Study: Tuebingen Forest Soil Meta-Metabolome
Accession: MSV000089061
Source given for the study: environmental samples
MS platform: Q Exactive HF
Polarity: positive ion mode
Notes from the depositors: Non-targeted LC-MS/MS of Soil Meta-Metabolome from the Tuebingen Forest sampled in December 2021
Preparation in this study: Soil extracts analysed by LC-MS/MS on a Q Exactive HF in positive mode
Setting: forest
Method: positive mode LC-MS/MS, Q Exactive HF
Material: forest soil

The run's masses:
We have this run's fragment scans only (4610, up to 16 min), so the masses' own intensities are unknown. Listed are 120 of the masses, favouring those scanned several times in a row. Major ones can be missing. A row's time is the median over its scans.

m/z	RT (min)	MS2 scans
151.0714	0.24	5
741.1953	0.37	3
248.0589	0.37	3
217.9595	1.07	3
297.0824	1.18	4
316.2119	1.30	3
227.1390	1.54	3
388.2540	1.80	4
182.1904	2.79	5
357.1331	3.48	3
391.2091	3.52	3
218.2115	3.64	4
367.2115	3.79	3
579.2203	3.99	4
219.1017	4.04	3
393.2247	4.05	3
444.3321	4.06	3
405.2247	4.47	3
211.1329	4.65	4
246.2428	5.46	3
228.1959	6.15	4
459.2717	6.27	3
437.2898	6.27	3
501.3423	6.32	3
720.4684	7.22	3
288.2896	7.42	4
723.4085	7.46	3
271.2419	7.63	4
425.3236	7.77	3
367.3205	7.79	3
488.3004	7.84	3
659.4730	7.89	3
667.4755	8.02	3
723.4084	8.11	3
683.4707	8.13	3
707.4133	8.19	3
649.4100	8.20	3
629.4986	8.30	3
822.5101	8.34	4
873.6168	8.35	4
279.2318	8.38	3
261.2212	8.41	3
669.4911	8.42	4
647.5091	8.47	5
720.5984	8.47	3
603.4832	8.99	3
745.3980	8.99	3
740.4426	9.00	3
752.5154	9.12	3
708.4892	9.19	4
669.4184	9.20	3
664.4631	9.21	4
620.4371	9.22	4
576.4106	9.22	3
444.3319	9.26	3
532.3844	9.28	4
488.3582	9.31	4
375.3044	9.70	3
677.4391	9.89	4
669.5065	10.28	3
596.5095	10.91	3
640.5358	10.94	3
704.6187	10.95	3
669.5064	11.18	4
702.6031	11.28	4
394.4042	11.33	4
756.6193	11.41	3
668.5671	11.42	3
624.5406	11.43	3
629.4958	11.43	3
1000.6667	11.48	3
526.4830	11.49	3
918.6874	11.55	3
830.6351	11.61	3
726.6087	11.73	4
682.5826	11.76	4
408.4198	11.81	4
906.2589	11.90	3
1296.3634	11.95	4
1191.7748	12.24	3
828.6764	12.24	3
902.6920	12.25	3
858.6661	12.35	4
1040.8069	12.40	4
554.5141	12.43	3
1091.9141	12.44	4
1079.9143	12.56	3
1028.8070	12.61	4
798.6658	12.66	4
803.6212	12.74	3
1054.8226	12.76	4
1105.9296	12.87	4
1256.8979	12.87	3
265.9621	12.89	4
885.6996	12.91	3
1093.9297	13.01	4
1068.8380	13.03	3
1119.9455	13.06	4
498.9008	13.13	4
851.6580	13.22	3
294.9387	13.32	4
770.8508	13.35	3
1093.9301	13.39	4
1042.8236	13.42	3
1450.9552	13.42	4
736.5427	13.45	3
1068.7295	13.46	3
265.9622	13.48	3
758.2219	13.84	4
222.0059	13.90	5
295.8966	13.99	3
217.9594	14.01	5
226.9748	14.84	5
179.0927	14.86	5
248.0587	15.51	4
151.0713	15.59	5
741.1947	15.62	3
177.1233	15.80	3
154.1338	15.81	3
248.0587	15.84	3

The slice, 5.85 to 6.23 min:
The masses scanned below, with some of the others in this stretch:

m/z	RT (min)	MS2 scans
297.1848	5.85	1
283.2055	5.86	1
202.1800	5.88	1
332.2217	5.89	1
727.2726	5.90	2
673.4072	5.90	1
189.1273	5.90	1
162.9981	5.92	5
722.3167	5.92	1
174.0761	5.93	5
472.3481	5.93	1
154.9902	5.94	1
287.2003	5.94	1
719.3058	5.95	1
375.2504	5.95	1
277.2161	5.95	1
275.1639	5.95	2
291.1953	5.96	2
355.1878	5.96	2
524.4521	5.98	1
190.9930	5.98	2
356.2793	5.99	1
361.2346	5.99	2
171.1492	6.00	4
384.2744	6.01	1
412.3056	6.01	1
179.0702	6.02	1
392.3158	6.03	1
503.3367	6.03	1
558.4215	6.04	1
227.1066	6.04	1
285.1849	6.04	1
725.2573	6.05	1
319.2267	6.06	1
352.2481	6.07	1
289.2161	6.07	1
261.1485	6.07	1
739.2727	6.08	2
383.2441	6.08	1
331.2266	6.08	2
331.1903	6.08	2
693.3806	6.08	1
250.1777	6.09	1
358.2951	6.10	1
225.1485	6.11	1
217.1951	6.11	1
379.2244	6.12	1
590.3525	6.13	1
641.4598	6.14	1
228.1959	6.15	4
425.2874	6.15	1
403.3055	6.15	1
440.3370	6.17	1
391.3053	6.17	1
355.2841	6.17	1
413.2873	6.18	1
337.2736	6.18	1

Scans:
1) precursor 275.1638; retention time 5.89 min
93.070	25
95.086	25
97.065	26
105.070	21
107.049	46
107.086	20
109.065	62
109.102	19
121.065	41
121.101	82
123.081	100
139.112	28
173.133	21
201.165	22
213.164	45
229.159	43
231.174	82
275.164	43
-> Ion formula C17H23O3+; adduct and structure open. (p = 1.00).
Peak formulas, by exact mass: m/z 93.070 C7H9+; m/z 95.086 C7H11+; m/z 97.065 C6H9O+; m/z 105.070 C8H9+; m/z 107.049 C7H7O+; m/z 107.086 C8H11+; m/z 109.065 C7H9O+; m/z 109.102 C8H13+; m/z 121.065 C8H9O+; m/z 123.081 C8H11O+; m/z 139.112 C9H15O+; m/z 173.133 C13H17+; m/z 201.165 C15H21+; m/z 213.164 C16H21+; m/z 229.159 C16H21O+; m/z 231.174 C16H23O+; m/z 275.164 C17H23O3+ precursor

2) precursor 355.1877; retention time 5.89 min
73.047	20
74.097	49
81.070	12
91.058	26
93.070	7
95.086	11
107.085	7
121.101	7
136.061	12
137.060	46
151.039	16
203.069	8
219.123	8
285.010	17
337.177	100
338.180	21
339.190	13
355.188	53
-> C20H28NaO4+; most likely C20H28O4 as [M+Na]+. No structure assigned. (p = 0.95).
Peak formulas, by exact mass: m/z 81.070 C6H9+; m/z 93.070 C7H9+; m/z 95.086 C7H11+; m/z 107.085 C8H11+; m/z 137.060 C8H9O2+; m/z 151.039 C8H7O3+; m/z 337.177 C20H26NaO3+; m/z 355.188 C20H28NaO4+ precursor

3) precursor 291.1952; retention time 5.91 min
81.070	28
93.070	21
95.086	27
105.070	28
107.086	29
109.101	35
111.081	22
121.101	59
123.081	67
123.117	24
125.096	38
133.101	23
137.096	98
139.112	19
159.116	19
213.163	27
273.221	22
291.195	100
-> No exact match. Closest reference: 7-ethenyl-1,4a,7-trimethyl-6-oxo-2,3,4,8,8a,9,10,10a-octahydrophenanthrene-1-carboxylic acid, C=CC1(C)CC2CCC3C(C)(C(=O)O)CCCC3(C)C2=CC1=O ([M+H]+ 317.2111), shifted by -26.0157 (-C2H2). So [M+H]+ of C18H26O3. The scaffold is a hypothesis.
Peak formulas, by exact mass: m/z 81.070 C6H9+; m/z 93.070 C7H9+; m/z 95.086 C7H11+; m/z 105.070 C8H9+; m/z 107.086 C8H11+; m/z 109.101 C8H13+; m/z 111.081 C7H11O+; m/z 123.081 C8H11O+; m/z 137.096 C9H13O+; m/z 139.112 C9H15O+; m/z 291.195 C18H27O3+ precursor

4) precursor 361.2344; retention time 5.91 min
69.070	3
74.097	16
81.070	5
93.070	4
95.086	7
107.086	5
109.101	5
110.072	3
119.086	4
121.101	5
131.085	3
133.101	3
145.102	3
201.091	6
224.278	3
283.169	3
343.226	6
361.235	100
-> C20H34NaO4+; most likely C20H34O4 as [M+Na]+. No structure assigned. Another ion of the same compound would help confirm this. (p = 0.78).
Peak formulas, by exact mass: m/z 69.070 C5H9+; m/z 81.070 C6H9+; m/z 93.070 C7H9+; m/z 95.086 C7H11+; m/z 107.086 C8H11+; m/z 109.101 C8H13+; m/z 119.086 C9H11+; m/z 131.085 C10H11+; m/z 361.235 C20H34NaO4+ precursor

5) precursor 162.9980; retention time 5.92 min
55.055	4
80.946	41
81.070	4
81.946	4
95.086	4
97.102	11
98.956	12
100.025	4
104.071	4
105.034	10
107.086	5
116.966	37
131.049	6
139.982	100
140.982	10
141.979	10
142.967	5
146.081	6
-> Reads as inorganic or metal-containing ion. (p = 0.80)

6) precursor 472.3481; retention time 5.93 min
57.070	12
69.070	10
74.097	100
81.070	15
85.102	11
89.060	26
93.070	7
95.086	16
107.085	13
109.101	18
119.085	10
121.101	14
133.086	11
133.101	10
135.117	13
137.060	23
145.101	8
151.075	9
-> Ion formula C22H50NO9+; adduct and structure open. A better scan would help confirm this. (p = 0.97).
Peak formulas, by exact mass: m/z 57.070 C4H9+; m/z 69.070 C5H9+; m/z 81.070 C6H9+; m/z 85.102 C6H13+; m/z 89.060 C4H9O2+; m/z 93.070 C7H9+; m/z 95.086 C7H11+; m/z 107.085 C8H11+; m/z 109.101 C8H13+; m/z 119.085 C9H11+; m/z 137.060 C8H9O2+; m/z 151.075 C9H11O2+

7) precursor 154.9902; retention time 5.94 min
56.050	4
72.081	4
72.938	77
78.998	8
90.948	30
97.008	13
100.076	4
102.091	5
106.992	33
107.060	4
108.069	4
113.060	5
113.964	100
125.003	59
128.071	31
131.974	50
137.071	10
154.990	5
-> Likely iron adduct ion: FeC4H7N2O+. (p = 0.90)

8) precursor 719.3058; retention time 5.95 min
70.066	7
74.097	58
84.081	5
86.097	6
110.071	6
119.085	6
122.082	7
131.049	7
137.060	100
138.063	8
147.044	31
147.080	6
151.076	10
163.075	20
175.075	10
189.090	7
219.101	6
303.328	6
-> Ion formula probably C40H47O12+. (p = 0.58).
Peak formulas, by exact mass: m/z 119.085 C9H11+; m/z 131.049 C9H7O+; m/z 137.060 C8H9O2+; m/z 147.044 C9H7O2+; m/z 147.080 C10H11O+; m/z 151.076 C9H11O2+; m/z 163.075 C10H11O2+; m/z 175.075 C11H11O2+; m/z 189.090 C12H13O2+; m/z 219.101 C13H15O3+

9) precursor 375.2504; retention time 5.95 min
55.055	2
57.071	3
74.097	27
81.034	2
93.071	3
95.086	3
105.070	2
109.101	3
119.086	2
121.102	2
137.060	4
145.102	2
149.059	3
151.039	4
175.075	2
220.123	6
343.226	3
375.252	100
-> Ion formula probably C21H36NaO4+. This spectrum alone may not be enough to confirm it.

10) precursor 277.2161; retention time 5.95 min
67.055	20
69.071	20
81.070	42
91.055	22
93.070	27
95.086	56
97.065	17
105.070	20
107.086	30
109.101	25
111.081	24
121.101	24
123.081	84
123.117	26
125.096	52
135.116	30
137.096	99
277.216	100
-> Ion formula C18H29O2+; adduct and structure open. (p = 1.00).
Peak formulas, by exact mass: m/z 67.055 C5H7+; m/z 69.071 C5H9+; m/z 81.070 C6H9+; m/z 91.055 C7H7+; m/z 93.070 C7H9+; m/z 95.086 C7H11+; m/z 97.065 C6H9O+; m/z 105.070 C8H9+; m/z 107.086 C8H11+; m/z 109.101 C8H13+; m/z 111.081 C7H11O+; m/z 123.081 C8H11O+; m/z 125.096 C8H13O+; m/z 137.096 C9H13O+; m/z 277.216 C18H29O2+ precursor

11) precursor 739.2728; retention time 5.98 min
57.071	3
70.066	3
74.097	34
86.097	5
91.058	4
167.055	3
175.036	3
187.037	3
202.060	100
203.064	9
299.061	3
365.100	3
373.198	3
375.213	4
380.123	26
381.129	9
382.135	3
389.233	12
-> Ion formula probably C40H44NaO12+. (p = 0.51).
Peak formulas, by exact mass: m/z 202.060 C10H11NaO3+•; m/z 380.123 C20H21NaO6+•; m/z 389.233 C23H33O5+

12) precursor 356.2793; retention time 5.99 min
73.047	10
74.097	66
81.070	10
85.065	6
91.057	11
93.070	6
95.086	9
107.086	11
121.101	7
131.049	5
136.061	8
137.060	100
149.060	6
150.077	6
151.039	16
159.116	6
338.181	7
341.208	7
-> Ion formula C20H38NO4+; adduct and structure open. (p = 1.00).
Peak formulas, by exact mass: m/z 81.070 C6H9+; m/z 85.065 C5H9O+; m/z 93.070 C7H9+; m/z 95.086 C7H11+; m/z 107.086 C8H11+; m/z 131.049 C9H7O+; m/z 137.060 C8H9O2+; m/z 149.060 C9H9O2+; m/z 151.039 C8H7O3+

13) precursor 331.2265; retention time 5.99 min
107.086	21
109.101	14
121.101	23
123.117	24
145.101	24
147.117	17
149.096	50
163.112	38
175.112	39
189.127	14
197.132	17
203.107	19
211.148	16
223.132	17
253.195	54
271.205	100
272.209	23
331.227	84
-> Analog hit: 7-hydroxy-1,4a-dimethyl-9-oxo-7-propan-2-yl-2,3,4,4b,5,6,10,10a-octahydrophenanthrene-1-carboxylic acid | CC(C)C1(O)C=C2C(=O)CC3C(C)(C(=O)O)CCCC3(C)C2CC1 | [M+H-H2O]+ | delta +14.0157 | +CH2. Ion formula C21H31O3+. The scaffold is a hypothesis.
Peak formulas, by exact mass: m/z 107.086 C8H11+; m/z 109.101 C8H13+; m/z 149.096 C10H13O+; m/z 163.112 C11H15O+; m/z 175.112 C12H15O+; m/z 189.127 C13H17O+; m/z 197.132 C15H17+; m/z 211.148 C16H19+; m/z 253.195 C19H25+; m/z 271.205 C19H27O+; m/z 331.227 C21H31O3+ precursor

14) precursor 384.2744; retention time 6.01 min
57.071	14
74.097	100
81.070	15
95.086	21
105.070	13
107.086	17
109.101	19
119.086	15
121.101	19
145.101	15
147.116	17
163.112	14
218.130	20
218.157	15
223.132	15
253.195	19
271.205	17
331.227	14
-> Ion formula probably C21H38NO5+. (p = 0.87).
Peak formulas, by exact mass: m/z 57.071 C4H9+; m/z 74.097 C4H12N+; m/z 81.070 C6H9+; m/z 95.086 C7H11+; m/z 105.070 C8H9+; m/z 107.086 C8H11+; m/z 109.101 C8H13+; m/z 119.086 C9H11+; m/z 163.112 C11H15O+; m/z 223.132 C13H19O3+; m/z 253.195 C19H25+; m/z 271.205 C19H27O+; m/z 331.227 C21H31O3+

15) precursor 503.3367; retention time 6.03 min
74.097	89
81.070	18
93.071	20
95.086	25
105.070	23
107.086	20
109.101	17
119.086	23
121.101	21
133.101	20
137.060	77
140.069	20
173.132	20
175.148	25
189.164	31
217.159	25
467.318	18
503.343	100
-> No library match. Formula: undetermined. Fragments with one fitting formula: 119.086 C9H11+, 109.101 C8H13+, 107.086 C8H11+, 105.070 C8H9+, 95.086 C7H11+, 81.070 C6H9+.

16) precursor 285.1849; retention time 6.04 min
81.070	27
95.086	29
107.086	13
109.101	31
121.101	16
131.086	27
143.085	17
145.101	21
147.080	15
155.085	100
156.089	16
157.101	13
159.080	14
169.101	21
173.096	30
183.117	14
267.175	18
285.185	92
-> Ion formula C19H25O2+; adduct and structure open. (p = 1.00).
Peak formulas, by exact mass: m/z 81.070 C6H9+; m/z 95.086 C7H11+; m/z 107.086 C8H11+; m/z 109.101 C8H13+; m/z 131.086 C10H11+; m/z 143.085 C11H11+; m/z 147.080 C10H11O+; m/z 155.085 C12H11+; m/z 157.101 C12H13+; m/z 159.080 C11H11O+; m/z 169.101 C13H13+; m/z 173.096 C12H13O+; m/z 183.117 C14H15+; m/z 267.175 C19H23O+; m/z 285.185 C19H25O2+ precursor

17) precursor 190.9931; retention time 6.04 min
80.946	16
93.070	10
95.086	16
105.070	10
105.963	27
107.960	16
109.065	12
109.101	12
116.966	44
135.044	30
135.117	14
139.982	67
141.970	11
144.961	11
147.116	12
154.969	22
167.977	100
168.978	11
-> Reads as inorganic or metal-containing ion. (p = 0.80)

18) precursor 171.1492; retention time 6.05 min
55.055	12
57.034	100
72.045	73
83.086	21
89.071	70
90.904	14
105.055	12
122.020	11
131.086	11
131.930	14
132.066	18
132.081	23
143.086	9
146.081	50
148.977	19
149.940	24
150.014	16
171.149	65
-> C9H19N2O+; most likely C9H18N2O as [M+H]+. No structure assigned. (p = 0.81).
Peak formulas, by exact mass: m/z 55.055 C4H7+; m/z 57.034 C3H5O+; m/z 72.045 C3H6NO+; m/z 83.086 C6H11+; m/z 89.071 C3H9N2O+; m/z 171.149 C9H19N2O+ precursor

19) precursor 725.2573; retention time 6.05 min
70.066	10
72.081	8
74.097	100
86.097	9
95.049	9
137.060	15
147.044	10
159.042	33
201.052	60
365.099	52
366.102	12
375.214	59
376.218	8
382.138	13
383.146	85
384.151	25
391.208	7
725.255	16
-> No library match. Formula: undetermined. Fragments with one fitting formula: 95.049 C6H7O+, 86.097 C5H12N+, 72.081 C4H10N+, 70.066 C4H8N+.

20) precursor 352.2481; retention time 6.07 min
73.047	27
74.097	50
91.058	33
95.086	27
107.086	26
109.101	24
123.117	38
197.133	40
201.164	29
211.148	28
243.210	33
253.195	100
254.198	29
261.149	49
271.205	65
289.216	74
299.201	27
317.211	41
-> Ion formula C20H34NO4+; adduct and structure open. (p = 1.00).
Peak formulas, by exact mass: m/z 95.086 C7H11+; m/z 107.086 C8H11+; m/z 109.101 C8H13+; m/z 201.164 C15H21+; m/z 253.195 C19H25+; m/z 271.205 C19H27O+; m/z 289.216 C19H29O2+; m/z 299.201 C20H27O2+; m/z 317.211 C20H29O3+

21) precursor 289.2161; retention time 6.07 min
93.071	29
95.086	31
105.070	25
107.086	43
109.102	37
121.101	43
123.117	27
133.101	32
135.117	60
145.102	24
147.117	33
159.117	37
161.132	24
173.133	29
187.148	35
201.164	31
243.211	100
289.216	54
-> Ion formula C19H29O2+; adduct and structure open. (p = 1.00). Likely class: Prenol lipids.
Peak formulas, by exact mass: m/z 93.071 C7H9+; m/z 95.086 C7H11+; m/z 105.070 C8H9+; m/z 107.086 C8H11+; m/z 109.102 C8H13+; m/z 161.132 C12H17+; m/z 173.133 C13H17+; m/z 187.148 C14H19+; m/z 201.164 C15H21+; m/z 243.211 C18H27+; m/z 289.216 C19H29O2+ precursor

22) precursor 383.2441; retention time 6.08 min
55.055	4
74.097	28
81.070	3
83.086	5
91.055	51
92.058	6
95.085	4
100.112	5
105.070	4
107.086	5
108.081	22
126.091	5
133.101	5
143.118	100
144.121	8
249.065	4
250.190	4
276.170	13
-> Likely 1-benzyl-3-[6-(benzylcarbamoylamino)hexyl]urea, O=C(NCCCCCCNC(=O)NCc1ccccc1)NCc1ccccc1 (C22H30N4O2, [M+H]+). (p = 0.71).
Possible structures for C22H30N4O2 [M+H]+ (probability): 1-benzyl-3-[6-(benzylcarbamoylamino)hexyl]urea, O=C(NCCCCCCNC(=O)NCc1ccccc1)NCc1ccccc1: 0.71; not listed: 0.29
Peak formulas, by exact mass: m/z 55.055 C4H7+; m/z 74.097 C4H12N+; m/z 83.086 C6H11+; m/z 91.055 C7H7+ benzyl/tropylium; m/z 95.085 C7H11+; m/z 100.112 C6H14N+; m/z 107.086 C8H11+; m/z 108.081 C7H10N+ (*NCc1ccccc1); m/z 126.091 C7H12NO+; m/z 143.118 C7H15N2O+

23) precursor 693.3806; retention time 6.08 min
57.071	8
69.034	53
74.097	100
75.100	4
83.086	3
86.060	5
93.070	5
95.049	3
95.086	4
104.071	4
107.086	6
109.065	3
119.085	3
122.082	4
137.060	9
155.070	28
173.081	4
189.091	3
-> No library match. Formula: undetermined. Fragments with one fitting formula: 155.070 C8H11O3+, 137.060 C8H9O2+, 107.086 C8H11+, 86.060 C4H8NO+.

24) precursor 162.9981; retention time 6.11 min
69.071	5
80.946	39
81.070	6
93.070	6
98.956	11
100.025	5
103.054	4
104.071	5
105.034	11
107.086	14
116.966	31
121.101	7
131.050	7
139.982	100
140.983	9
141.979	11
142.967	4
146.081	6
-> Reads as inorganic or metal-containing ion. (p = 0.80)

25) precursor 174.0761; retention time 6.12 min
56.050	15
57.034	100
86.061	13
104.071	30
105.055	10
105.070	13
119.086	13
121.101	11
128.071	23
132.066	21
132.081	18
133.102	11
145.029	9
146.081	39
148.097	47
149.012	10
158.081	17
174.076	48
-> Ion formula C7H12NO4+; adduct and structure open. (p = 0.98).
Peak formulas, by exact mass: m/z 56.050 C3H6N+; m/z 57.034 C3H5O+; m/z 86.061 C4H8NO+; m/z 104.071 C4H10NO2+; m/z 105.055 C4H9O3+; m/z 128.071 C6H10NO2+; m/z 132.066 C5H10NO3+; m/z 146.081 C6H12NO3+; m/z 174.076 C7H12NO4+ precursor

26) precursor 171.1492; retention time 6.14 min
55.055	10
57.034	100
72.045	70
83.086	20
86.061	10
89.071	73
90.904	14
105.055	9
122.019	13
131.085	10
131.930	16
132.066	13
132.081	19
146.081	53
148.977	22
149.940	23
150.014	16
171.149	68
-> C9H19N2O+; most likely C9H18N2O as [M+H]+. No structure assigned. (p = 0.81).
Peak formulas, by exact mass: m/z 55.055 C4H7+; m/z 57.034 C3H5O+; m/z 72.045 C3H6NO+; m/z 83.086 C6H11+; m/z 86.061 C4H8NO+; m/z 89.071 C3H9N2O+; m/z 171.149 C9H19N2O+ precursor

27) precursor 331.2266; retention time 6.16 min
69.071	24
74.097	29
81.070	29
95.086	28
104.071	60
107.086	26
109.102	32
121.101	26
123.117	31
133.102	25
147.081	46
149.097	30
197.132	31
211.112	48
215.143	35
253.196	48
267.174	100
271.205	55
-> C21H31O3+; most likely C21H30O3 as [M+H]+. No structure assigned. (p = 0.98).
Possible structures for C21H30O3 [M+H]+ (probability): C=C1CC23CCC4C(C)(C(=O)OC)CCCC4(C)C2CC1C(=O)C3: 0.06; 15-Oxo-kaur-16-en-19-oic acid methyl ester, C=C1C(=O)C23CCC4C(C)(C(=O)OC)CCCC4(C)C2CCC1C3: 0.05; not listed: 0.89
Peak formulas, by exact mass: m/z 69.071 C5H9+; m/z 81.070 C6H9+; m/z 95.086 C7H11+; m/z 107.086 C8H11+; m/z 109.102 C8H13+; m/z 147.081 C10H11O+; m/z 149.097 C10H13O+; m/z 197.132 C15H17+; m/z 215.143 C15H19O+; m/z 253.196 C19H25+; m/z 267.174 C19H23O+; m/z 271.205 C19H27O+

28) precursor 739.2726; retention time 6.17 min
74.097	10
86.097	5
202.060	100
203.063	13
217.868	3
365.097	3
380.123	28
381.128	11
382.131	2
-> Ion formula probably C40H44NaO12+. (p = 0.51).
Peak formulas, by exact mass: m/z 202.060 C10H11NaO3+•; m/z 380.123 C20H21NaO6+•

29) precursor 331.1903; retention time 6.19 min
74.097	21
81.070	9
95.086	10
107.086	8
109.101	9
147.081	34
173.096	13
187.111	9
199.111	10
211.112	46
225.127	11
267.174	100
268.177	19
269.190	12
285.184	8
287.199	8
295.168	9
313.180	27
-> C20H27O4+; most likely C20H26O4 as [M+H]+. No structure assigned. (p = 0.81).
Possible structures for C20H26O4 [M+H]+ (probability): 15-Hydroxy-7-oxodehydroabietic acid, CC(C)(O)c1ccc2c(c1)C(=O)CC1C(C)(C(=O)O)CCCC21C: 0.14; not listed: 0.86
Peak formulas, by exact mass: m/z 81.070 C6H9+; m/z 95.086 C7H11+; m/z 107.086 C8H11+; m/z 109.101 C8H13+; m/z 147.081 C10H11O+; m/z 173.096 C12H13O+; m/z 187.111 C13H15O+; m/z 199.111 C14H15O+; m/z 211.112 C15H15O+; m/z 267.174 C19H23O+; m/z 269.190 C19H25O+; m/z 313.180 C20H25O3+

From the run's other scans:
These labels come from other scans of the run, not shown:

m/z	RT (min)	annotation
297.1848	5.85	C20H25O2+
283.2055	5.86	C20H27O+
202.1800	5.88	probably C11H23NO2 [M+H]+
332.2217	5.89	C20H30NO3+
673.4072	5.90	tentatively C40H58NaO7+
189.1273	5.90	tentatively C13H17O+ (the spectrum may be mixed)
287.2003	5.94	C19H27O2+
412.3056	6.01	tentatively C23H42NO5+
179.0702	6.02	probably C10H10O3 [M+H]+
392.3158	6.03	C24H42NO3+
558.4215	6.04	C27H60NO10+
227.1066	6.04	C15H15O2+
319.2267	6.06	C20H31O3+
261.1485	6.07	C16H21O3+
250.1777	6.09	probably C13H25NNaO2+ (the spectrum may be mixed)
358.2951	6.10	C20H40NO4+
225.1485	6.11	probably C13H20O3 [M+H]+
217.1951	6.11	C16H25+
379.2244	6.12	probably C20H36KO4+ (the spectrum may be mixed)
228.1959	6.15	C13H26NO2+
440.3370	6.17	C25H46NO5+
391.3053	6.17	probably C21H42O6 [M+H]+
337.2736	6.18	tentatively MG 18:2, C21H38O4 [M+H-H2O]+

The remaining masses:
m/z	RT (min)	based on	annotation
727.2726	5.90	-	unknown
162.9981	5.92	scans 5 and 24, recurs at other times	probably an inorganic or metal-containing ion (perhaps background, or a peak's tail)
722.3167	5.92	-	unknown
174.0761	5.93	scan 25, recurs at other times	C7H12NO4+ (perhaps background, or a peak's tail)
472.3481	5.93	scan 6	probably C22H50NO9+
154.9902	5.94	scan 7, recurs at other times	probably an iron adduct ion (perhaps background, or a peak's tail)
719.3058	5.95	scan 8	tentatively C40H47O12+
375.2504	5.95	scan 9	tentatively C21H36NaO4+
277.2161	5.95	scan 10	C18H29O2+
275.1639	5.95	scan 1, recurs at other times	C17H23O3+ (perhaps background, or a peak's tail)
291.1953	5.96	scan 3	probably C18H26O3 [M+H]+
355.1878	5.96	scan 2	probably C20H28O4 [M+Na]+
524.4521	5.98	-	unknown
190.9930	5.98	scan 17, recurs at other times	probably an inorganic or metal-containing ion (perhaps background, or a peak's tail)
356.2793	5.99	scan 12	C20H38NO4+
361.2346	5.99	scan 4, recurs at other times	probably C20H34O4 [M+Na]+ (perhaps background, or a peak's tail)
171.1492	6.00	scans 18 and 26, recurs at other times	probably C9H18N2O [M+H]+ (perhaps background, or a peak's tail)
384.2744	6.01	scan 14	tentatively C21H38NO5+
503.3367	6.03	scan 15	unknown
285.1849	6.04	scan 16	C19H25O2+
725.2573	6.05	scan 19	unknown
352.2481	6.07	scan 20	C20H34NO4+
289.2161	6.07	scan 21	C19H29O2+
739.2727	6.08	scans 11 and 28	tentatively C40H44NaO12+
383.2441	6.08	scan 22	likely 1-benzyl-3-[6-(benzylcarbamoylamino)hexyl]urea, C22H30N4O2 [M+H]+, usually a lab contaminant
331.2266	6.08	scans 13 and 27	probably C21H30O3 [M+H]+
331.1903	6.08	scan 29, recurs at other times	probably C20H26O4 [M+H]+ (perhaps background, or a peak's tail)
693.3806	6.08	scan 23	unknown
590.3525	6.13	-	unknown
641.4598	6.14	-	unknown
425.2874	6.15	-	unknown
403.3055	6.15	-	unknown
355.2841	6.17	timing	probably [M+H]+ of the molecule that gives 337.2736 (tentatively MG 18:2)
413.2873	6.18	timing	probably [M+Na]+ of the molecule that gives 391.3053 (C21H42O6)

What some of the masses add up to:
- At 6.17 min, 2 masses probably come from one molecule, C21H42O6: 391.3053 [M+H]+ and 413.2873 [M+Na]+.
- At 6.18 min, 2 masses probably come from one molecule, tentatively MG 18:2 (C21H38O4): 337.2736 [M+H-H2O]+ and 355.2841 [M+H]+.